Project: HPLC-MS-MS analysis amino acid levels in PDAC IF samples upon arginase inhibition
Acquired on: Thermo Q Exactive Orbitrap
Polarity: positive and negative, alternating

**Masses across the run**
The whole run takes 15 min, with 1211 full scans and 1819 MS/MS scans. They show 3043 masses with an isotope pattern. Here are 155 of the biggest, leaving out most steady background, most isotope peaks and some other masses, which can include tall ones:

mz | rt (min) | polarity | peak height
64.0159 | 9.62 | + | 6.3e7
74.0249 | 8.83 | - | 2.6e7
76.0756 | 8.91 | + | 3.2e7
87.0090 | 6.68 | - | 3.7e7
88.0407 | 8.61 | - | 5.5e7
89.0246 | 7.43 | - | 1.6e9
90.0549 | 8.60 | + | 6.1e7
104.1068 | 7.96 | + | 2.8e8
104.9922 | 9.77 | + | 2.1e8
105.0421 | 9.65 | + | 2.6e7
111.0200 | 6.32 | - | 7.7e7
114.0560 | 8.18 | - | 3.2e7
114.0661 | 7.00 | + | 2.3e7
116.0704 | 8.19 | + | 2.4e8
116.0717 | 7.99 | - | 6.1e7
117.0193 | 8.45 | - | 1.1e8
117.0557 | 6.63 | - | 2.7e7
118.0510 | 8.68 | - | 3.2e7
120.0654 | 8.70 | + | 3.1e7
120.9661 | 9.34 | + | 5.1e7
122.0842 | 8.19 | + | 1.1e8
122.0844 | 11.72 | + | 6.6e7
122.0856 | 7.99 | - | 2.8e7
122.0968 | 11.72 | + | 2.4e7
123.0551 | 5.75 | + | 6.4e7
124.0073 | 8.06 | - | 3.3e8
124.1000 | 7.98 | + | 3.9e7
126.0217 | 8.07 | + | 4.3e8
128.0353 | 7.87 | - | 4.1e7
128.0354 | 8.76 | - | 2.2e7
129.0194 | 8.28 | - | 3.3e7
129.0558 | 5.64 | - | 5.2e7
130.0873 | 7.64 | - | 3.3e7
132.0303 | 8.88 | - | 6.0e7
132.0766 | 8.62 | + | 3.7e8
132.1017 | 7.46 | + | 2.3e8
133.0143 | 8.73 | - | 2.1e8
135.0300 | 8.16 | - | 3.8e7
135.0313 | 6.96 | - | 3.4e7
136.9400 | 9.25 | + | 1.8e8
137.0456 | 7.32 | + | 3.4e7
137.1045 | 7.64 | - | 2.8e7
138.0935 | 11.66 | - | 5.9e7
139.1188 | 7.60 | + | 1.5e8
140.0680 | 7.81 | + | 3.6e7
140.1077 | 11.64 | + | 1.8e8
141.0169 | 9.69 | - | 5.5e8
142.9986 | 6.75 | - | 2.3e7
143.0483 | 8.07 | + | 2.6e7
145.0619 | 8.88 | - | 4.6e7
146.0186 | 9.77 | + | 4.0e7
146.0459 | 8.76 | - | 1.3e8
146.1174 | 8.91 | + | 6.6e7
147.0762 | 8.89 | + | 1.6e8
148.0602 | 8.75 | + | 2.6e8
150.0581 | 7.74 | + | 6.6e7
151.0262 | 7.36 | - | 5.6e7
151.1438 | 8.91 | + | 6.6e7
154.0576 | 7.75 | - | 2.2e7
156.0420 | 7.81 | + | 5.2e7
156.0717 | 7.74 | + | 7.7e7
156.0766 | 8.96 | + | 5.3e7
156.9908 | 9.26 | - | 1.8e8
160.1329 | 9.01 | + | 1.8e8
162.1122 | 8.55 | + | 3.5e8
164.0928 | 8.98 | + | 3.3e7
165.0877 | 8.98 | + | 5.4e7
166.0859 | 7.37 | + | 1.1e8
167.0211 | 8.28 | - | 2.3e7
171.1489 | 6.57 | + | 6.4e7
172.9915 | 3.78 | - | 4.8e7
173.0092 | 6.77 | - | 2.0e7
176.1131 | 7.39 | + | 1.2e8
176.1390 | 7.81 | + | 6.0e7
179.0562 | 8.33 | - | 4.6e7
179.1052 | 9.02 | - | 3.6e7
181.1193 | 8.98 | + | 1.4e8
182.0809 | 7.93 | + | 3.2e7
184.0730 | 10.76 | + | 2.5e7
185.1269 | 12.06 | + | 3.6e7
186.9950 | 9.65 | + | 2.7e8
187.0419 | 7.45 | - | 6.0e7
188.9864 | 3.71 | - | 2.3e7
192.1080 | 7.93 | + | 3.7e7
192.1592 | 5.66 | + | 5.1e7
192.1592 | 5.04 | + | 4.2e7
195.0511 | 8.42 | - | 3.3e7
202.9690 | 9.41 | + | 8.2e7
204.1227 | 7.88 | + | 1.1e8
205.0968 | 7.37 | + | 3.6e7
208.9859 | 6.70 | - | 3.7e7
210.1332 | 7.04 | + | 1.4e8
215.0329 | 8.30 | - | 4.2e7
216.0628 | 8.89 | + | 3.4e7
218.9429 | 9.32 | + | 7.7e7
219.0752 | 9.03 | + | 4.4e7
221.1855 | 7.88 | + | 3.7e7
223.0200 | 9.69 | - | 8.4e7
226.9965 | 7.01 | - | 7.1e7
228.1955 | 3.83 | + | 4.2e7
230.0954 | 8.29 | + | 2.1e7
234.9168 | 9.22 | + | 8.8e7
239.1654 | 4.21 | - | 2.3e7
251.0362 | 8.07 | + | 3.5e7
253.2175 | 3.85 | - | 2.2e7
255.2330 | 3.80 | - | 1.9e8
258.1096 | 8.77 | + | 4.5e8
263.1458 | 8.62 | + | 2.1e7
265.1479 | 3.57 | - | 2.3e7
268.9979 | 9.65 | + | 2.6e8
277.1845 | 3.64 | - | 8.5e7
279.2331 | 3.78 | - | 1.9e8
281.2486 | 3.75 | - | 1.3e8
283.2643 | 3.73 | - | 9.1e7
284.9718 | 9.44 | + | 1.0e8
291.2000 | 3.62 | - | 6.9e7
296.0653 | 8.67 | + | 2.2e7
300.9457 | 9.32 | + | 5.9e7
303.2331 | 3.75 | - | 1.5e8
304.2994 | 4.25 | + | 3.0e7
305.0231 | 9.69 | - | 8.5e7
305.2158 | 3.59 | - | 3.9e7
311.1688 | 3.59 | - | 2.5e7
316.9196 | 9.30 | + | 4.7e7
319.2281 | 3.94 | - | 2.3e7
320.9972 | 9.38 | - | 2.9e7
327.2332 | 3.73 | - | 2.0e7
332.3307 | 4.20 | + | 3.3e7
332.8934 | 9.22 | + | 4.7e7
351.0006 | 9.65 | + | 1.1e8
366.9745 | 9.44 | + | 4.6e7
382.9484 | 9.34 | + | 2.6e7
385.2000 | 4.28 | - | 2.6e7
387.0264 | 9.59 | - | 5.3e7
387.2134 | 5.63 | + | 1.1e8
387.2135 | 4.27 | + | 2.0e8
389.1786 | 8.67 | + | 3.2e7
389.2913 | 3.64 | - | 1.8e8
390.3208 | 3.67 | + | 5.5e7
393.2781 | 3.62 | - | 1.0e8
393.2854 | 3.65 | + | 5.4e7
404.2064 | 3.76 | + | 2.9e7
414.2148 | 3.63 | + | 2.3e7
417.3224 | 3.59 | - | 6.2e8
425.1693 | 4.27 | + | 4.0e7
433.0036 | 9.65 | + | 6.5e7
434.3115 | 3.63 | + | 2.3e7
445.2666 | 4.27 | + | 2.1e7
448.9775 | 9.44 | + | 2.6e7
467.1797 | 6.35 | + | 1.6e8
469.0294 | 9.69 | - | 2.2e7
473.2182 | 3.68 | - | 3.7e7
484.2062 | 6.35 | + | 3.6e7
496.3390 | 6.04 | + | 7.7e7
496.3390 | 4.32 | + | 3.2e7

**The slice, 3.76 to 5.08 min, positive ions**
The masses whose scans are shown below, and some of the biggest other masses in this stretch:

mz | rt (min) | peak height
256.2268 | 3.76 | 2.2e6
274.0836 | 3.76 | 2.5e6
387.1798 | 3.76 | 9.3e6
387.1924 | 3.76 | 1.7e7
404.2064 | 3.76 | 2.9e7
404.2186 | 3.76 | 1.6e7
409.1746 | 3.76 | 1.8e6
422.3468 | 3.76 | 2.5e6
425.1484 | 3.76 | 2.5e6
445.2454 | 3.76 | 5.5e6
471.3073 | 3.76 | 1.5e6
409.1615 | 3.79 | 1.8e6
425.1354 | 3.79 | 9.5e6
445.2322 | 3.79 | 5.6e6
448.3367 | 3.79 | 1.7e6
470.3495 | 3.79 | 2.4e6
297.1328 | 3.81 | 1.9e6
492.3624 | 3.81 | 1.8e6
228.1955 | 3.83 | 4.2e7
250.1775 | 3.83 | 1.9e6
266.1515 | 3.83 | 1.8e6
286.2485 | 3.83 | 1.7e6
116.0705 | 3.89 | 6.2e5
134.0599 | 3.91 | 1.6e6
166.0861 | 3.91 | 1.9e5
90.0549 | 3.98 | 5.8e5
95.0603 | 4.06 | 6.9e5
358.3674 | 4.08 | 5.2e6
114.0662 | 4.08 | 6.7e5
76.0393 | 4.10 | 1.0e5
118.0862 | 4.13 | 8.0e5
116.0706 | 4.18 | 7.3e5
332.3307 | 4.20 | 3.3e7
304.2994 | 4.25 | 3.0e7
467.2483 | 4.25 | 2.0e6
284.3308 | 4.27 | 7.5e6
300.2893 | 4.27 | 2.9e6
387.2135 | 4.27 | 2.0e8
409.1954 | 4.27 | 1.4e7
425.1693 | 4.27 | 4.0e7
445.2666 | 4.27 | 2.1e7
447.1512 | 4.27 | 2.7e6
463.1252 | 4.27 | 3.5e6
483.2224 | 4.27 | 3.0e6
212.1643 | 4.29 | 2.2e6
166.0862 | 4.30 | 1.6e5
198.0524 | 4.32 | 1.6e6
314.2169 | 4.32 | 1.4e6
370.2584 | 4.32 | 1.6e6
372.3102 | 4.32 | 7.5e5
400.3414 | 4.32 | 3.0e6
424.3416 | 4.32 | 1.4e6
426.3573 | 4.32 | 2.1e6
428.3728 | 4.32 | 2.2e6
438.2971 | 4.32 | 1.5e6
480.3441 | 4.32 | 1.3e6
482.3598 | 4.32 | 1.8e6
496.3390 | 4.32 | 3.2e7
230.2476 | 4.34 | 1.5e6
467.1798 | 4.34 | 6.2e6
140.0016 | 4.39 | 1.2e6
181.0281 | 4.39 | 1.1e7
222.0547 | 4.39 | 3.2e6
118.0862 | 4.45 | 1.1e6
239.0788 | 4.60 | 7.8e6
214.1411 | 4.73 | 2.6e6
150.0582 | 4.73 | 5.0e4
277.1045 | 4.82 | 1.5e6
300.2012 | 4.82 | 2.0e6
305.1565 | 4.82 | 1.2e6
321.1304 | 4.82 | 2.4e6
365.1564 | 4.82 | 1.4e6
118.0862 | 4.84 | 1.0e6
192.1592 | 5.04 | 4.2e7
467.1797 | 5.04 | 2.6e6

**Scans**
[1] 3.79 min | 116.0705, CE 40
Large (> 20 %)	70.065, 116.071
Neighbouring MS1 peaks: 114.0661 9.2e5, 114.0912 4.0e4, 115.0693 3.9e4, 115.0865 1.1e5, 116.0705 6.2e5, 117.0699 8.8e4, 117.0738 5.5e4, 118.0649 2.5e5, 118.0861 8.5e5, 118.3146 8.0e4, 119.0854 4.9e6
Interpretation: Ion C5H10NO2+, likely [M+H]+ of C5H9NO2; structure open. Confidence 0.73. Class: Carboxylic acids and derivatives. A better scan would help confirm this.
Candidates for C5H9NO2 [M+H]+, with the chance of each:
Proline, O=C(O)C1CCCN1 0.31
none of these 0.69
Peak assignments:
70.065 C4H8N+ (CH2O2 lost)
116.071 C5H10NO2+ precursor

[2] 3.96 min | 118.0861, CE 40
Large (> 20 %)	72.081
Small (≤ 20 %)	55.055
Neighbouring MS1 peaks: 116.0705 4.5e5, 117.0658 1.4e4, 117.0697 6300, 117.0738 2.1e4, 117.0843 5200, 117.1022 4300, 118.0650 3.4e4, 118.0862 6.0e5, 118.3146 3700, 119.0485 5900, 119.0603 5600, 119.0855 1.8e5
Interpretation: The ion is C5H12NO2+. Confidence 1.00. Class: Carboxylic acids and derivatives.
Peak assignments:
55.055 C4H7+ (CH5NO2 lost)
72.081 C4H10N+ (CH2O2 lost)

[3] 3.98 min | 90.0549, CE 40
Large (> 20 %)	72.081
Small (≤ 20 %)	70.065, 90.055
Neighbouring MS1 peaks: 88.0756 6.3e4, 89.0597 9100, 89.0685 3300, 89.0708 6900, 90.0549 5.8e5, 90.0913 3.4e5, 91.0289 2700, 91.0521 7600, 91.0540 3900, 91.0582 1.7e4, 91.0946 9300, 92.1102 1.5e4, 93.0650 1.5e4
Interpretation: Ion formula probably C3H8NO2+. Some main peaks are unassigned, so the spectrum may be mixed.

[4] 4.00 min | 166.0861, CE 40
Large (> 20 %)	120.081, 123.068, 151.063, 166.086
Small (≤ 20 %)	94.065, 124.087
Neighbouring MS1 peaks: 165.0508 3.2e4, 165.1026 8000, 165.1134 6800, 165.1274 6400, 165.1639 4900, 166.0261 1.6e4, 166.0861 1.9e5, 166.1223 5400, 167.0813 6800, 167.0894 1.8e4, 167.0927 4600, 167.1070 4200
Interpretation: Ion C9H12NO2+, likely [M+H]+ of C9H11NO2; structure open. Confidence 0.78.
Candidates for C9H11NO2 [M+H]+, with the chance of each:
Phenylalanine, NC(Cc1ccccc1)C(=O)O 0.11
none of these 0.89
Peak assignments:
94.065 C6H8N+ (C3H4O2 lost)
120.081 C8H10N+ (CH2O2 lost)
123.068 C7H9NO+•
151.063 C8H9NO2+•
166.086 C9H12NO2+ precursor

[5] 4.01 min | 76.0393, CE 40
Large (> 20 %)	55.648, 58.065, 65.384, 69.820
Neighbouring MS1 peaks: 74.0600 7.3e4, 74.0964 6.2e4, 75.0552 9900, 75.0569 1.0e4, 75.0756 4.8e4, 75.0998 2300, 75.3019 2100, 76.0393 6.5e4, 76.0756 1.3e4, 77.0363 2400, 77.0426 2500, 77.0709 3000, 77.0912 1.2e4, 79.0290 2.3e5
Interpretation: Ion formula probably C2H6NO2+. A better scan would help confirm this. Some main peaks are unassigned, so the spectrum may be mixed.

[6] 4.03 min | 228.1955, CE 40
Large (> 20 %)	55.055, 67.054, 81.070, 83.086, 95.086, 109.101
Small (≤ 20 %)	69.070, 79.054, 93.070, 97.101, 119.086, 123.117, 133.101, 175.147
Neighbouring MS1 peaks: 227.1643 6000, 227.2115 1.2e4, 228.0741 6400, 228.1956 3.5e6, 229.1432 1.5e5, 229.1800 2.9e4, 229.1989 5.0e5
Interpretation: The ion is C13H26NO2+. Confidence 1.00.
Peak assignments:
55.055 C4H7+
67.054 C5H7+
69.070 C5H9+
79.054 C6H7+
81.070 C6H9+
83.086 C6H11+
93.070 C7H9+
95.086 C7H11+
97.101 C7H13+
109.101 C8H13+
119.086 C9H11+
123.117 C9H15+
133.101 C10H13+
175.147 C13H19+ (2 H2O + NH3 lost)

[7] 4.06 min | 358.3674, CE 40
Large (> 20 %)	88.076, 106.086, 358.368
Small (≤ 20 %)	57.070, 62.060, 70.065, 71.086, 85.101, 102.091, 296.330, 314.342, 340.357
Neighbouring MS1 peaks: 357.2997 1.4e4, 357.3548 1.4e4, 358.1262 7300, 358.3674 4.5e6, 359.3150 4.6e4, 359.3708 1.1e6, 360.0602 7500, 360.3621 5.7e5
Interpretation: The ion is C22H48NO2+. Confidence 1.00.
Peak assignments:
57.070 C4H9+
71.086 C5H11+
85.101 C6H13+
314.342 C20H44NO+ (C2H4O lost)
340.357 C22H46NO+ (H2O lost)
358.368 C22H48NO2+ precursor

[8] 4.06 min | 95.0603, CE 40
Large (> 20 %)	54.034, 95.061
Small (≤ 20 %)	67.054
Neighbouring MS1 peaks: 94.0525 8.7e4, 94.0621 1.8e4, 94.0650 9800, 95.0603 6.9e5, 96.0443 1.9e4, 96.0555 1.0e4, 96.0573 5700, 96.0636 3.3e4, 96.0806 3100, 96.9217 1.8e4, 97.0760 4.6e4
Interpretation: The ion is C5H7N2+. Confidence 1.00.
Peak assignments:
54.034 C3H4N+ (C2H3N lost)
95.061 C5H7N2+ precursor

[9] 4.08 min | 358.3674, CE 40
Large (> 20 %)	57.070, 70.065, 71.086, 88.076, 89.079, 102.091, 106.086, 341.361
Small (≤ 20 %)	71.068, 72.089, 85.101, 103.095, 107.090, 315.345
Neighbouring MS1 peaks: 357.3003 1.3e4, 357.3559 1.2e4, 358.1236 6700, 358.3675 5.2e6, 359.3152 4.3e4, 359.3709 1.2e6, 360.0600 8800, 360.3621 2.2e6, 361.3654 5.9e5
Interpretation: The ion is C22H48NO2+. Confidence 1.00.
Peak assignments:
57.070 C4H9+
71.086 C5H11+
85.101 C6H13+

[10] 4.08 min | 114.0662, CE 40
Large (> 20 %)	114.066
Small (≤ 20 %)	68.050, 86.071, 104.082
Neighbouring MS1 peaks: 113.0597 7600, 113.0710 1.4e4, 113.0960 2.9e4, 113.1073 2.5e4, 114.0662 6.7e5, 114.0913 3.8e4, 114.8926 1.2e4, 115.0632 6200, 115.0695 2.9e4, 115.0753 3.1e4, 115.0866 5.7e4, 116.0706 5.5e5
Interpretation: Ion C4H8N3O+, likely [M+H]+ of C4H7N3O; structure open. Confidence 0.84.
Candidates for C4H7N3O [M+H]+, with the chance of each:
Creatinine, CN1CC(=O)NC1=N 0.20
none of these 0.80
Peak assignments:
86.071 C3H8N3+ (CO lost)
114.066 C4H8N3O+ precursor

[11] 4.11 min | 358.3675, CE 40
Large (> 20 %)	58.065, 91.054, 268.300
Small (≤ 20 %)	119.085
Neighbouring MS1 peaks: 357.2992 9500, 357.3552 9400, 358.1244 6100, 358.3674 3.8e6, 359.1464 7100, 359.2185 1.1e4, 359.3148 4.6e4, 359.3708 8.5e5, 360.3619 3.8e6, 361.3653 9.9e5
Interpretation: Ion formula probably C22H48NO2+.

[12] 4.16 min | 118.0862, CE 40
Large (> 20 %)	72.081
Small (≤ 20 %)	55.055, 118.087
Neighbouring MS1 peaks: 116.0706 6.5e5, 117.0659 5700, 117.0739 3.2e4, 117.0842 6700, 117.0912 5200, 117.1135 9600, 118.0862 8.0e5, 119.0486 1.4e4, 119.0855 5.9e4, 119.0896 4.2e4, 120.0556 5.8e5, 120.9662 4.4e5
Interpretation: The ion is C5H12NO2+. Confidence 1.00. Class: Carboxylic acids and derivatives.
Peak assignments:
55.055 C4H7+ (CH5NO2 lost)
72.081 C4H10N+ (CH2O2 lost)
118.087 C5H12NO2+ precursor

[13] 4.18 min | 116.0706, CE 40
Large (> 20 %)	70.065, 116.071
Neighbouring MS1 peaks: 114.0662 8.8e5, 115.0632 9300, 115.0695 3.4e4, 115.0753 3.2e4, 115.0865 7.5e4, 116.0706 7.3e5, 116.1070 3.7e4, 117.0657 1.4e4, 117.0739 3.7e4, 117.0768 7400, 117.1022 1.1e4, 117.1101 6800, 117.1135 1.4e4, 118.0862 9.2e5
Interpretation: [M+H]+ of C5H9NO2; best candidate, uncertain: Proline, O=C(O)C1CCCN1. Confidence 0.59. Class: Carboxylic acids and derivatives.
Candidates for C5H9NO2 [M+H]+, with the chance of each:
Proline, O=C(O)C1CCCN1 0.59
none of these 0.41
Peak assignments:
70.065 C4H8N+ (CH2O2 lost)
116.071 C5H10NO2+ precursor

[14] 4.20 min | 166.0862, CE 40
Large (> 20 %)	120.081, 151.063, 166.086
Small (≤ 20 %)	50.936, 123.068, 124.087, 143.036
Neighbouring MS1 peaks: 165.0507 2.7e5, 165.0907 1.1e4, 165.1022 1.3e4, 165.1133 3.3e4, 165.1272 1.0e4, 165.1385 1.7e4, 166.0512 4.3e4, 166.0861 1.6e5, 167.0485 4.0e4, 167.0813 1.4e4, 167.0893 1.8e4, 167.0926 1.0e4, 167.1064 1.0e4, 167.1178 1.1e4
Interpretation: Ion C9H12NO2+, likely [M+H]+ of C9H11NO2; structure open. Confidence 0.95.
Candidates for C9H11NO2 [M+H]+, with the chance of each:
Phenylalanine, NC(Cc1ccccc1)C(=O)O 0.18
none of these 0.82
Peak assignments:
120.081 C8H10N+ (CH2O2 lost)
123.068 C7H9NO+•
151.063 C8H9NO2+•
166.086 C9H12NO2+ precursor

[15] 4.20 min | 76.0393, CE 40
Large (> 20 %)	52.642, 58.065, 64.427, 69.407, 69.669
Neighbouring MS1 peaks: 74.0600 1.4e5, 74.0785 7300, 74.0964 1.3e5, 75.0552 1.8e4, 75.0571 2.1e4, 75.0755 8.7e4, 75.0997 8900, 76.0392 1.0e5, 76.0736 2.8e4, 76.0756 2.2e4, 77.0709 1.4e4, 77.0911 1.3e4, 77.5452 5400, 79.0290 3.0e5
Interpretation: Ion formula probably C2H6NO2+. A better scan would help confirm this. Some main peaks are unassigned, so the spectrum may be mixed.

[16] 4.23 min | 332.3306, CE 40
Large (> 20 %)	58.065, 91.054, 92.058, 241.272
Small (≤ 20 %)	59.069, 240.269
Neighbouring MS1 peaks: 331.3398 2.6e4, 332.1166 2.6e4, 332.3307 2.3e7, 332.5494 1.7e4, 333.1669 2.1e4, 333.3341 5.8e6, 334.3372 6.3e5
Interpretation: [M]+ of C23H42N: Benzyl-dimethyl-tetradecylammonium, CCCCCCCCCCCCCC[N+](C)(C)Cc1ccccc1, or an isomer much like it. Confidence 0.95. Class: Benzene and substituted derivatives.
Peak assignments:
58.065 C3H8N+
91.054 C7H7+
240.269 C16H34N+ (C7H8 lost)

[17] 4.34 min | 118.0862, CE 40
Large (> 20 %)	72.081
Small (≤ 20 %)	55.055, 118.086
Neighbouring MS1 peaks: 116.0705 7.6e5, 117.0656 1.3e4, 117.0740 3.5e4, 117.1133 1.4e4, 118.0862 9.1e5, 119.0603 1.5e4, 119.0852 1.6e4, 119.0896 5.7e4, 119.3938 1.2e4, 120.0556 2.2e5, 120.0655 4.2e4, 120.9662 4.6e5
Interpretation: The ion is C5H12NO2+. Confidence 1.00. Class: Carboxylic acids and derivatives.
Peak assignments:
55.055 C4H7+ (CH5NO2 lost)
72.081 C4H10N+ (CH2O2 lost)
118.086 C5H12NO2+ precursor

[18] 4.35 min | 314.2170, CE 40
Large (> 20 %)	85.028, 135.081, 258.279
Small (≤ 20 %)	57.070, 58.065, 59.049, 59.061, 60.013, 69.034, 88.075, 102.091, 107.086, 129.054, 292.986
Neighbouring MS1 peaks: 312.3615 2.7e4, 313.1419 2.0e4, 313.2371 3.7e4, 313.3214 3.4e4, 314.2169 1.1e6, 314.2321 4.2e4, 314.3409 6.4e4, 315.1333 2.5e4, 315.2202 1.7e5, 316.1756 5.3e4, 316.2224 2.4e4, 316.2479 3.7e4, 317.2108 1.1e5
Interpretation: Low-mass fragments fit 107.086 C8H11+, 102.091 C5H12NO+, 88.075 C4H10NO+, 85.028 C4H5O2+, 69.034 C4H5O+, 59.061 C2H7N2+, 59.049 C3H7O+, 58.065 C3H8N+, 57.070 C4H9+.

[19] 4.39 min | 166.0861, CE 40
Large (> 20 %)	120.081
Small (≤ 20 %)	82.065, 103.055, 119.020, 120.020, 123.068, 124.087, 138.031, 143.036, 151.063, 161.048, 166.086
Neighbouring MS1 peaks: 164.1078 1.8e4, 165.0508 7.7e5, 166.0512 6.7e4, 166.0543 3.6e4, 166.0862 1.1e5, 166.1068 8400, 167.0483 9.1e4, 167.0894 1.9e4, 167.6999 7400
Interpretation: Ion C9H12NO2+, likely [M+H]+ of C9H11NO2; structure open. Confidence 0.96.
Candidates for C9H11NO2 [M+H]+, with the chance of each:
Phenylalanine, NC(Cc1ccccc1)C(=O)O 0.33
none of these 0.67
Peak assignments:
103.055 C8H7+ (CH5NO2 lost)
120.020 C7H4O2+•
120.081 C8H10N+ (CH2O2 lost)
166.086 C9H12NO2+ precursor

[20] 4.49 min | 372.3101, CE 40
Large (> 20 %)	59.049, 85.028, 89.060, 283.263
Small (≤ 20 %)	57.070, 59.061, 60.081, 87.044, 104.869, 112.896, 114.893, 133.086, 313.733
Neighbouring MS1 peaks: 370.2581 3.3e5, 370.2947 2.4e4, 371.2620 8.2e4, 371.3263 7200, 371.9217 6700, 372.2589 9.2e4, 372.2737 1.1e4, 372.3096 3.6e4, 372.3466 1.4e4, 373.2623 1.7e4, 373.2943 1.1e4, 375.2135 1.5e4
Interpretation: The ion is C21H42NO4+. Confidence 1.00. Class: Fatty Acyls.
Peak assignments:
57.070 C4H9+
59.049 C3H7O+
60.081 C3H10N+
85.028 C4H5O2+
87.044 C4H7O2+
283.263 C18H35O2+ (C3H7NO2 lost)

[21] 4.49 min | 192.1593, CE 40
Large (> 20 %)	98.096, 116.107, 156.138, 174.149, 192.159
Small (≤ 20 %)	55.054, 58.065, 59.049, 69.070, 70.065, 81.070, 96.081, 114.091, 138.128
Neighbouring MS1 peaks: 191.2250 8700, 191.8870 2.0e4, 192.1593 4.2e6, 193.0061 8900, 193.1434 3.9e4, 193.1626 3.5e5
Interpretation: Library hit: Triisopropanolamine; C9H21NO3; [M+H]+; CC(O)CN(CC(C)O)CC(C)O.
Peak assignments:
59.049 C3H7O+
81.070 C6H9+
96.081 C6H10N+
98.096 C6H12N+
114.091 C6H12NO+
116.107 C6H14NO+ (C3H8O2 lost)
138.128 C9H16N+ (3 H2O lost)
156.138 C9H18NO+ (2 H2O lost)
174.149 C9H20NO2+ (H2O lost)
192.159 C9H22NO3+ precursor

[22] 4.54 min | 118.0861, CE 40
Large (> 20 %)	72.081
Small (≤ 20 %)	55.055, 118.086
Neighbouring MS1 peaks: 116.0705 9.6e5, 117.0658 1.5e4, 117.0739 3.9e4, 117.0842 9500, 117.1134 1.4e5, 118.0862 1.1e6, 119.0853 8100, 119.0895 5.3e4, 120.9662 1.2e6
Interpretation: The ion is C5H12NO2+. Confidence 1.00. Class: Carboxylic acids and derivatives.
Peak assignments:
55.055 C4H7+ (CH5NO2 lost)
72.081 C4H10N+ (CH2O2 lost)
118.086 C5H12NO2+ precursor

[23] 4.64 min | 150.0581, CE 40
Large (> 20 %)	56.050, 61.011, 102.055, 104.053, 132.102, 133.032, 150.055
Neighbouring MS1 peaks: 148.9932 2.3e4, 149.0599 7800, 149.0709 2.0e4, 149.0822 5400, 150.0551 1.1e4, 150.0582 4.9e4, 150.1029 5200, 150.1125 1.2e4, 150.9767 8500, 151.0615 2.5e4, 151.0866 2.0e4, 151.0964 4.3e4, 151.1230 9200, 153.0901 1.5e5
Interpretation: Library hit: Methionine; C5H11NO2S; [M+H]+; CSCCC(N)C(=O)O. Belongs to Organic acids and derivatives > Carboxylic acids and derivatives.
Peak assignments:
56.050 C3H6N+ (C2H6O2S lost)
61.011 C2H5S+ (C3H7NO2 lost)
102.055 C4H8NO2+ (CH4S lost)
104.053 C4H10NS+ (CH2O2 lost)
133.032 C5H9O2S+ (NH3 lost)

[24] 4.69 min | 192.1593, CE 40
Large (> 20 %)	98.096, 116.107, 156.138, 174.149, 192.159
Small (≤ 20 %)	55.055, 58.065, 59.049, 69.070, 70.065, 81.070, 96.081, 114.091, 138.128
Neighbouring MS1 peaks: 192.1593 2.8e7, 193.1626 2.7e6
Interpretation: Putatively Triisopropanolamine (C9H21NO3, [M+H]+): CC(O)CN(CC(C)O)CC(C)O.
Peak assignments:
59.049 C3H7O+
81.070 C6H9+
96.081 C6H10N+
98.096 C6H12N+
114.091 C6H12NO+
116.107 C6H14NO+ (C3H8O2 lost)
138.128 C9H16N+ (3 H2O lost)
156.138 C9H18NO+ (2 H2O lost)
174.149 C9H20NO2+ (H2O lost)
192.159 C9H22NO3+ precursor

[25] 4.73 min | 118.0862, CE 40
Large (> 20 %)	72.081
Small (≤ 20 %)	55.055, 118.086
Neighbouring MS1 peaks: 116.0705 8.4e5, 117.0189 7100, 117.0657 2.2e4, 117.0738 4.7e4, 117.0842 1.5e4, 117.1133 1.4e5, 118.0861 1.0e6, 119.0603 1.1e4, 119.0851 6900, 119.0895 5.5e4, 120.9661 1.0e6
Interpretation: The ion is C5H12NO2+. Confidence 1.00. Class: Carboxylic acids and derivatives.
Peak assignments:
55.055 C4H7+ (CH5NO2 lost)
72.081 C4H10N+ (CH2O2 lost)
118.086 C5H12NO2+ precursor

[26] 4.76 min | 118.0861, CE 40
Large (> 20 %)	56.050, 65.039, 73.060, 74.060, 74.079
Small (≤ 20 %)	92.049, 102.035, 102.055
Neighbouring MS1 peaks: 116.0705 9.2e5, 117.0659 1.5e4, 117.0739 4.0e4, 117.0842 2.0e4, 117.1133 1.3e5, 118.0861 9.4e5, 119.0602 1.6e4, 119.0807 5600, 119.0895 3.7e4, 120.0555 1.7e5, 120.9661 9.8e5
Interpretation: The ion is C5H12NO2+. Confidence 1.00.
Peak assignments:
56.050 C3H6N+ (C2H6O2 lost)
65.039 C5H5+ (2 H2O + NH3 lost)
74.060 C3H8NO+ (C2H4O lost)
102.055 C4H8NO2+ (CH4 lost)

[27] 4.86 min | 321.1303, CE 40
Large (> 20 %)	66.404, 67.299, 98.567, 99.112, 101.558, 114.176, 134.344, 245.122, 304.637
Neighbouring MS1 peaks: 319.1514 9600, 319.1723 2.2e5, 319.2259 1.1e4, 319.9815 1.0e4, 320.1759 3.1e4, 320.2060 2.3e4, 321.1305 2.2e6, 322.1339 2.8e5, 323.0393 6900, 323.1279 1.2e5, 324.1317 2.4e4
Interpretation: The ion is C12H26KO7+. Another ion of the same compound would help confirm this. Some main peaks are unassigned, so the spectrum may be mixed.

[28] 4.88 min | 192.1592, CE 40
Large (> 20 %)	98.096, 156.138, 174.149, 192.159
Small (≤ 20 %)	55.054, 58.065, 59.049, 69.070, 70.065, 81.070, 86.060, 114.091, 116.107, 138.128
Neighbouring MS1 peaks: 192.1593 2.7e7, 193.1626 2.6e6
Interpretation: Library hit: Triisopropanolamine; C9H21NO3; [M+H]+; CC(O)CN(CC(C)O)CC(C)O.
Peak assignments:
59.049 C3H7O+
81.070 C6H9+
98.096 C6H12N+
114.091 C6H12NO+
116.107 C6H14NO+ (C3H8O2 lost)
138.128 C9H16N+ (3 H2O lost)
156.138 C9H18NO+ (2 H2O lost)
174.149 C9H20NO2+ (H2O lost)
192.159 C9H22NO3+ precursor

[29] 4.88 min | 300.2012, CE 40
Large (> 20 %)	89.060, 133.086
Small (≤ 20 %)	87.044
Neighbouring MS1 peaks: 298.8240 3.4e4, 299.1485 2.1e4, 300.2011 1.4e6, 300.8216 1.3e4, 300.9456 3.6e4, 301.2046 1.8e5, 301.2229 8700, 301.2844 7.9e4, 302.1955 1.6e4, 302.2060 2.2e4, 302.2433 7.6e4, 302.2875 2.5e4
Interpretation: Elutes with scan 27, and the two masses fit one molecule, C12H26O7, as [M+K]+ there and [M+NH4]+ here. Likely Hexaethylene glycol, OCCOCCOCCOCCOCCOCCO (C12H26O7, [M+NH4]+). Confidence 0.90. Class: Organooxygen compounds.
Candidates for C12H26O7 [M+NH4]+, with the chance of each:
Hexaethylene glycol, OCCOCCOCCOCCOCCOCCO 0.90
none of these 0.10
Peak assignments:
89.060 C4H9O2+ (*CCOCCO)
133.086 C6H13O3+ (*CCOCCOCCO)

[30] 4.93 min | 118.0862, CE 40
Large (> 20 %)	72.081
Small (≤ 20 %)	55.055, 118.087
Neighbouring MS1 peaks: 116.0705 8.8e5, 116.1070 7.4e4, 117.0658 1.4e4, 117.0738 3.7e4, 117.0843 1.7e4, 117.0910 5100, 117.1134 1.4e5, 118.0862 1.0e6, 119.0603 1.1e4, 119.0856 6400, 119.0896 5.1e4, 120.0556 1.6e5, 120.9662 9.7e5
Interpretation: The ion is C5H12NO2+. Confidence 1.00. Class: Carboxylic acids and derivatives.
Peak assignments:
55.055 C4H7+ (CH5NO2 lost)
72.081 C4H10N+ (CH2O2 lost)
118.087 C5H12NO2+ precursor

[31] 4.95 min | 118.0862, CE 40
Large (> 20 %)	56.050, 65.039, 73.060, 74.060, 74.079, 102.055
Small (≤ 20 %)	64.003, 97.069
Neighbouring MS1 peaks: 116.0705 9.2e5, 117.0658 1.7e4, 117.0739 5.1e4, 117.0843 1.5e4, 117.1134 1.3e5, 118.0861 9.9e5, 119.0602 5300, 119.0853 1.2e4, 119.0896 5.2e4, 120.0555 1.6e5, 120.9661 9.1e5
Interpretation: The ion is C5H12NO2+. Confidence 1.00.
Peak assignments:
56.050 C3H6N+ (C2H6O2 lost)
65.039 C5H5+ (2 H2O + NH3 lost)
74.060 C3H8NO+ (C2H4O lost)
102.055 C4H8NO2+ (CH4 lost)

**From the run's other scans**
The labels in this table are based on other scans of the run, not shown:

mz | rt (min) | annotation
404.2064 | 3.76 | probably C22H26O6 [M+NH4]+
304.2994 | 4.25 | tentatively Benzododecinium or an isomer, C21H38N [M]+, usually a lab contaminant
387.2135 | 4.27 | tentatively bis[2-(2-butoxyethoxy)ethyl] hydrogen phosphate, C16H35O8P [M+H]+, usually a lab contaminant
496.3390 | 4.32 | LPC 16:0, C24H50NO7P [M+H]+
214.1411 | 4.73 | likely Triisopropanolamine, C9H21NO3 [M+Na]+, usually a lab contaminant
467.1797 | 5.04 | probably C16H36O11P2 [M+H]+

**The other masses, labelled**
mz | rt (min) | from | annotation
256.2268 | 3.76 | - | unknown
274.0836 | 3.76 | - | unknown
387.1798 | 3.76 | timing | probably [M+H]+ of the molecule that gives 404.2064 (C22H26O6)
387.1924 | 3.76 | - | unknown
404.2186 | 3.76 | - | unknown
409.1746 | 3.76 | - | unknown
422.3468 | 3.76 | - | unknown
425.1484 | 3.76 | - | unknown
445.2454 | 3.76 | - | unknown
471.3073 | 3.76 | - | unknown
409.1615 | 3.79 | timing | probably [M+Na]+ of the molecule that gives 404.2064 (C22H26O6)
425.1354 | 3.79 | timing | probably [M+K]+ of the molecule that gives 404.2064 (C22H26O6)
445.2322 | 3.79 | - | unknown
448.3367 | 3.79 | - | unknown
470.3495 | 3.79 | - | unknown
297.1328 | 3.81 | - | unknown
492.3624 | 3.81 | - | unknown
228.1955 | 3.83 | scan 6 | C13H26NO2+, which with 250.1775 and 266.1515 fits [M+H]+ of C13H25NO2
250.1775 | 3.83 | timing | probably [M+Na]+ of the molecule that gives 228.1955 (C13H25NO2)
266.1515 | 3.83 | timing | probably [M+K]+ of the molecule that gives 228.1955 (C13H25NO2)
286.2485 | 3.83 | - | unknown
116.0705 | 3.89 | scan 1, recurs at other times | probably C5H9NO2 [M+H]+ (perhaps background, or a peak's tail)
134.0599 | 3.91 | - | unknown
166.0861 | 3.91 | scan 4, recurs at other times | probably C9H11NO2 [M+H]+ (perhaps background, or a peak's tail)
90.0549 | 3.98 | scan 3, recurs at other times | tentatively C3H8NO2+ (the spectrum may be mixed) (perhaps background, or a peak's tail)
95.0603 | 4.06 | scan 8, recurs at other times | C5H7N2+ (perhaps background, or a peak's tail)
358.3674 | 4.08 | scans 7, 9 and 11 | C22H48NO2+
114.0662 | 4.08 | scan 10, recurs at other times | probably C4H7N3O [M+H]+ (perhaps background, or a peak's tail)
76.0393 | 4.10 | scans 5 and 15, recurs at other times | tentatively C2H6NO2+ (the spectrum may be mixed) (perhaps background, or a peak's tail)
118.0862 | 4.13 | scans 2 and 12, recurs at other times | C5H12NO2+ (perhaps background, or a peak's tail)
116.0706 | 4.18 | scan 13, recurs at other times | tentatively Proline, C5H9NO2 [M+H]+ (perhaps background, or a peak's tail)
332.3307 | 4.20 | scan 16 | Benzyl-dimethyl-tetradecylammonium or an isomer, C23H42N [M]+, usually a lab contaminant
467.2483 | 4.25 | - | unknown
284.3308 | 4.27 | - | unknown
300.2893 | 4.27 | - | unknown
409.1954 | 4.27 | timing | probably [M+Na]+ of the molecule that gives 387.2135 (C16H35O8P), usually a lab contaminant
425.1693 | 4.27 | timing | probably [M+K]+ of the molecule that gives 387.2135 (C16H35O8P), usually a lab contaminant
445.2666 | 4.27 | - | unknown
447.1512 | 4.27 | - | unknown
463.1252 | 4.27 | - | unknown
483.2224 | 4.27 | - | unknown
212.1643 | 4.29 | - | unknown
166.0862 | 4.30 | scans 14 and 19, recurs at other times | probably C9H11NO2 [M+H]+ (perhaps background, or a peak's tail)
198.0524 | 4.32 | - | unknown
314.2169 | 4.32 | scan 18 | unknown
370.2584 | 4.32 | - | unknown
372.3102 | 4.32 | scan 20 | C21H42NO4+
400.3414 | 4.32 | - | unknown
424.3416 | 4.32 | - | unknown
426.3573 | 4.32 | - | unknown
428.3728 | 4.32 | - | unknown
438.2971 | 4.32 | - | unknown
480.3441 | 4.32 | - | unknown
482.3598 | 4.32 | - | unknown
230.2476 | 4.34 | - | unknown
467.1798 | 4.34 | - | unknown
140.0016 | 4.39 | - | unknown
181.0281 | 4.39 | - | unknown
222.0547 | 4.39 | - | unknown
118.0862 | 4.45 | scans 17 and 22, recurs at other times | C5H12NO2+ (perhaps background, or a peak's tail)
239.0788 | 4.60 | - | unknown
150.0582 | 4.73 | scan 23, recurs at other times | putatively Methionine, C5H11NO2S [M+H]+ (perhaps background, or a peak's tail)
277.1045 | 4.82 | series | probably a PEG-type polymer or detergent, in a series with steps of C2H4O
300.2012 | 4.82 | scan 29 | likely Hexaethylene glycol, C12H26O7 [M+NH4]+, usually a lab contaminant
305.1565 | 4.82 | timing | probably [M+Na]+ of the molecule that gives 300.2012 (likely Hexaethylene glycol), usually a lab contaminant
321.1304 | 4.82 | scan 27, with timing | probably [M+K]+ of the molecule that gives 300.2012 (likely Hexaethylene glycol), usually a lab contaminant
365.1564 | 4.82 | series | probably a PEG-type polymer or detergent, in a series with steps of C2H4O
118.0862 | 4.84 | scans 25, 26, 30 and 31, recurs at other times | C5H12NO2+ (perhaps background, or a peak's tail)
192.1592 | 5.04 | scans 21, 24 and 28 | putatively Triisopropanolamine, C9H21NO3 [M+H]+, usually a lab contaminant

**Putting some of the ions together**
- At 3.76 min, 4 masses probably come from one molecule, C22H26O6: 404.2064 [M+NH4]+, 387.1798 [M+H]+, 409.1615 [M+Na]+ and 425.1354 [M+K]+.
- At 3.83 min, 3 masses probably come from one molecule, C13H25NO2: 228.1955 [M+H]+, 250.1775 [M+Na]+ and 266.1515 [M+K]+.
- At 4.27 min, 3 masses probably come from one molecule, tentatively bis[2-(2-butoxyethoxy)ethyl] hydrogen phosphate (C16H35O8P), usually a lab contaminant: 387.2135 [M+H]+, 409.1954 [M+Na]+ and 425.1693 [M+K]+.
- At 4.82 min, 3 masses probably come from one molecule, likely Hexaethylene glycol (C12H26O7), usually a lab contaminant: 300.2012 [M+NH4]+, 305.1565 [M+Na]+ and 321.1304 [M+K]+.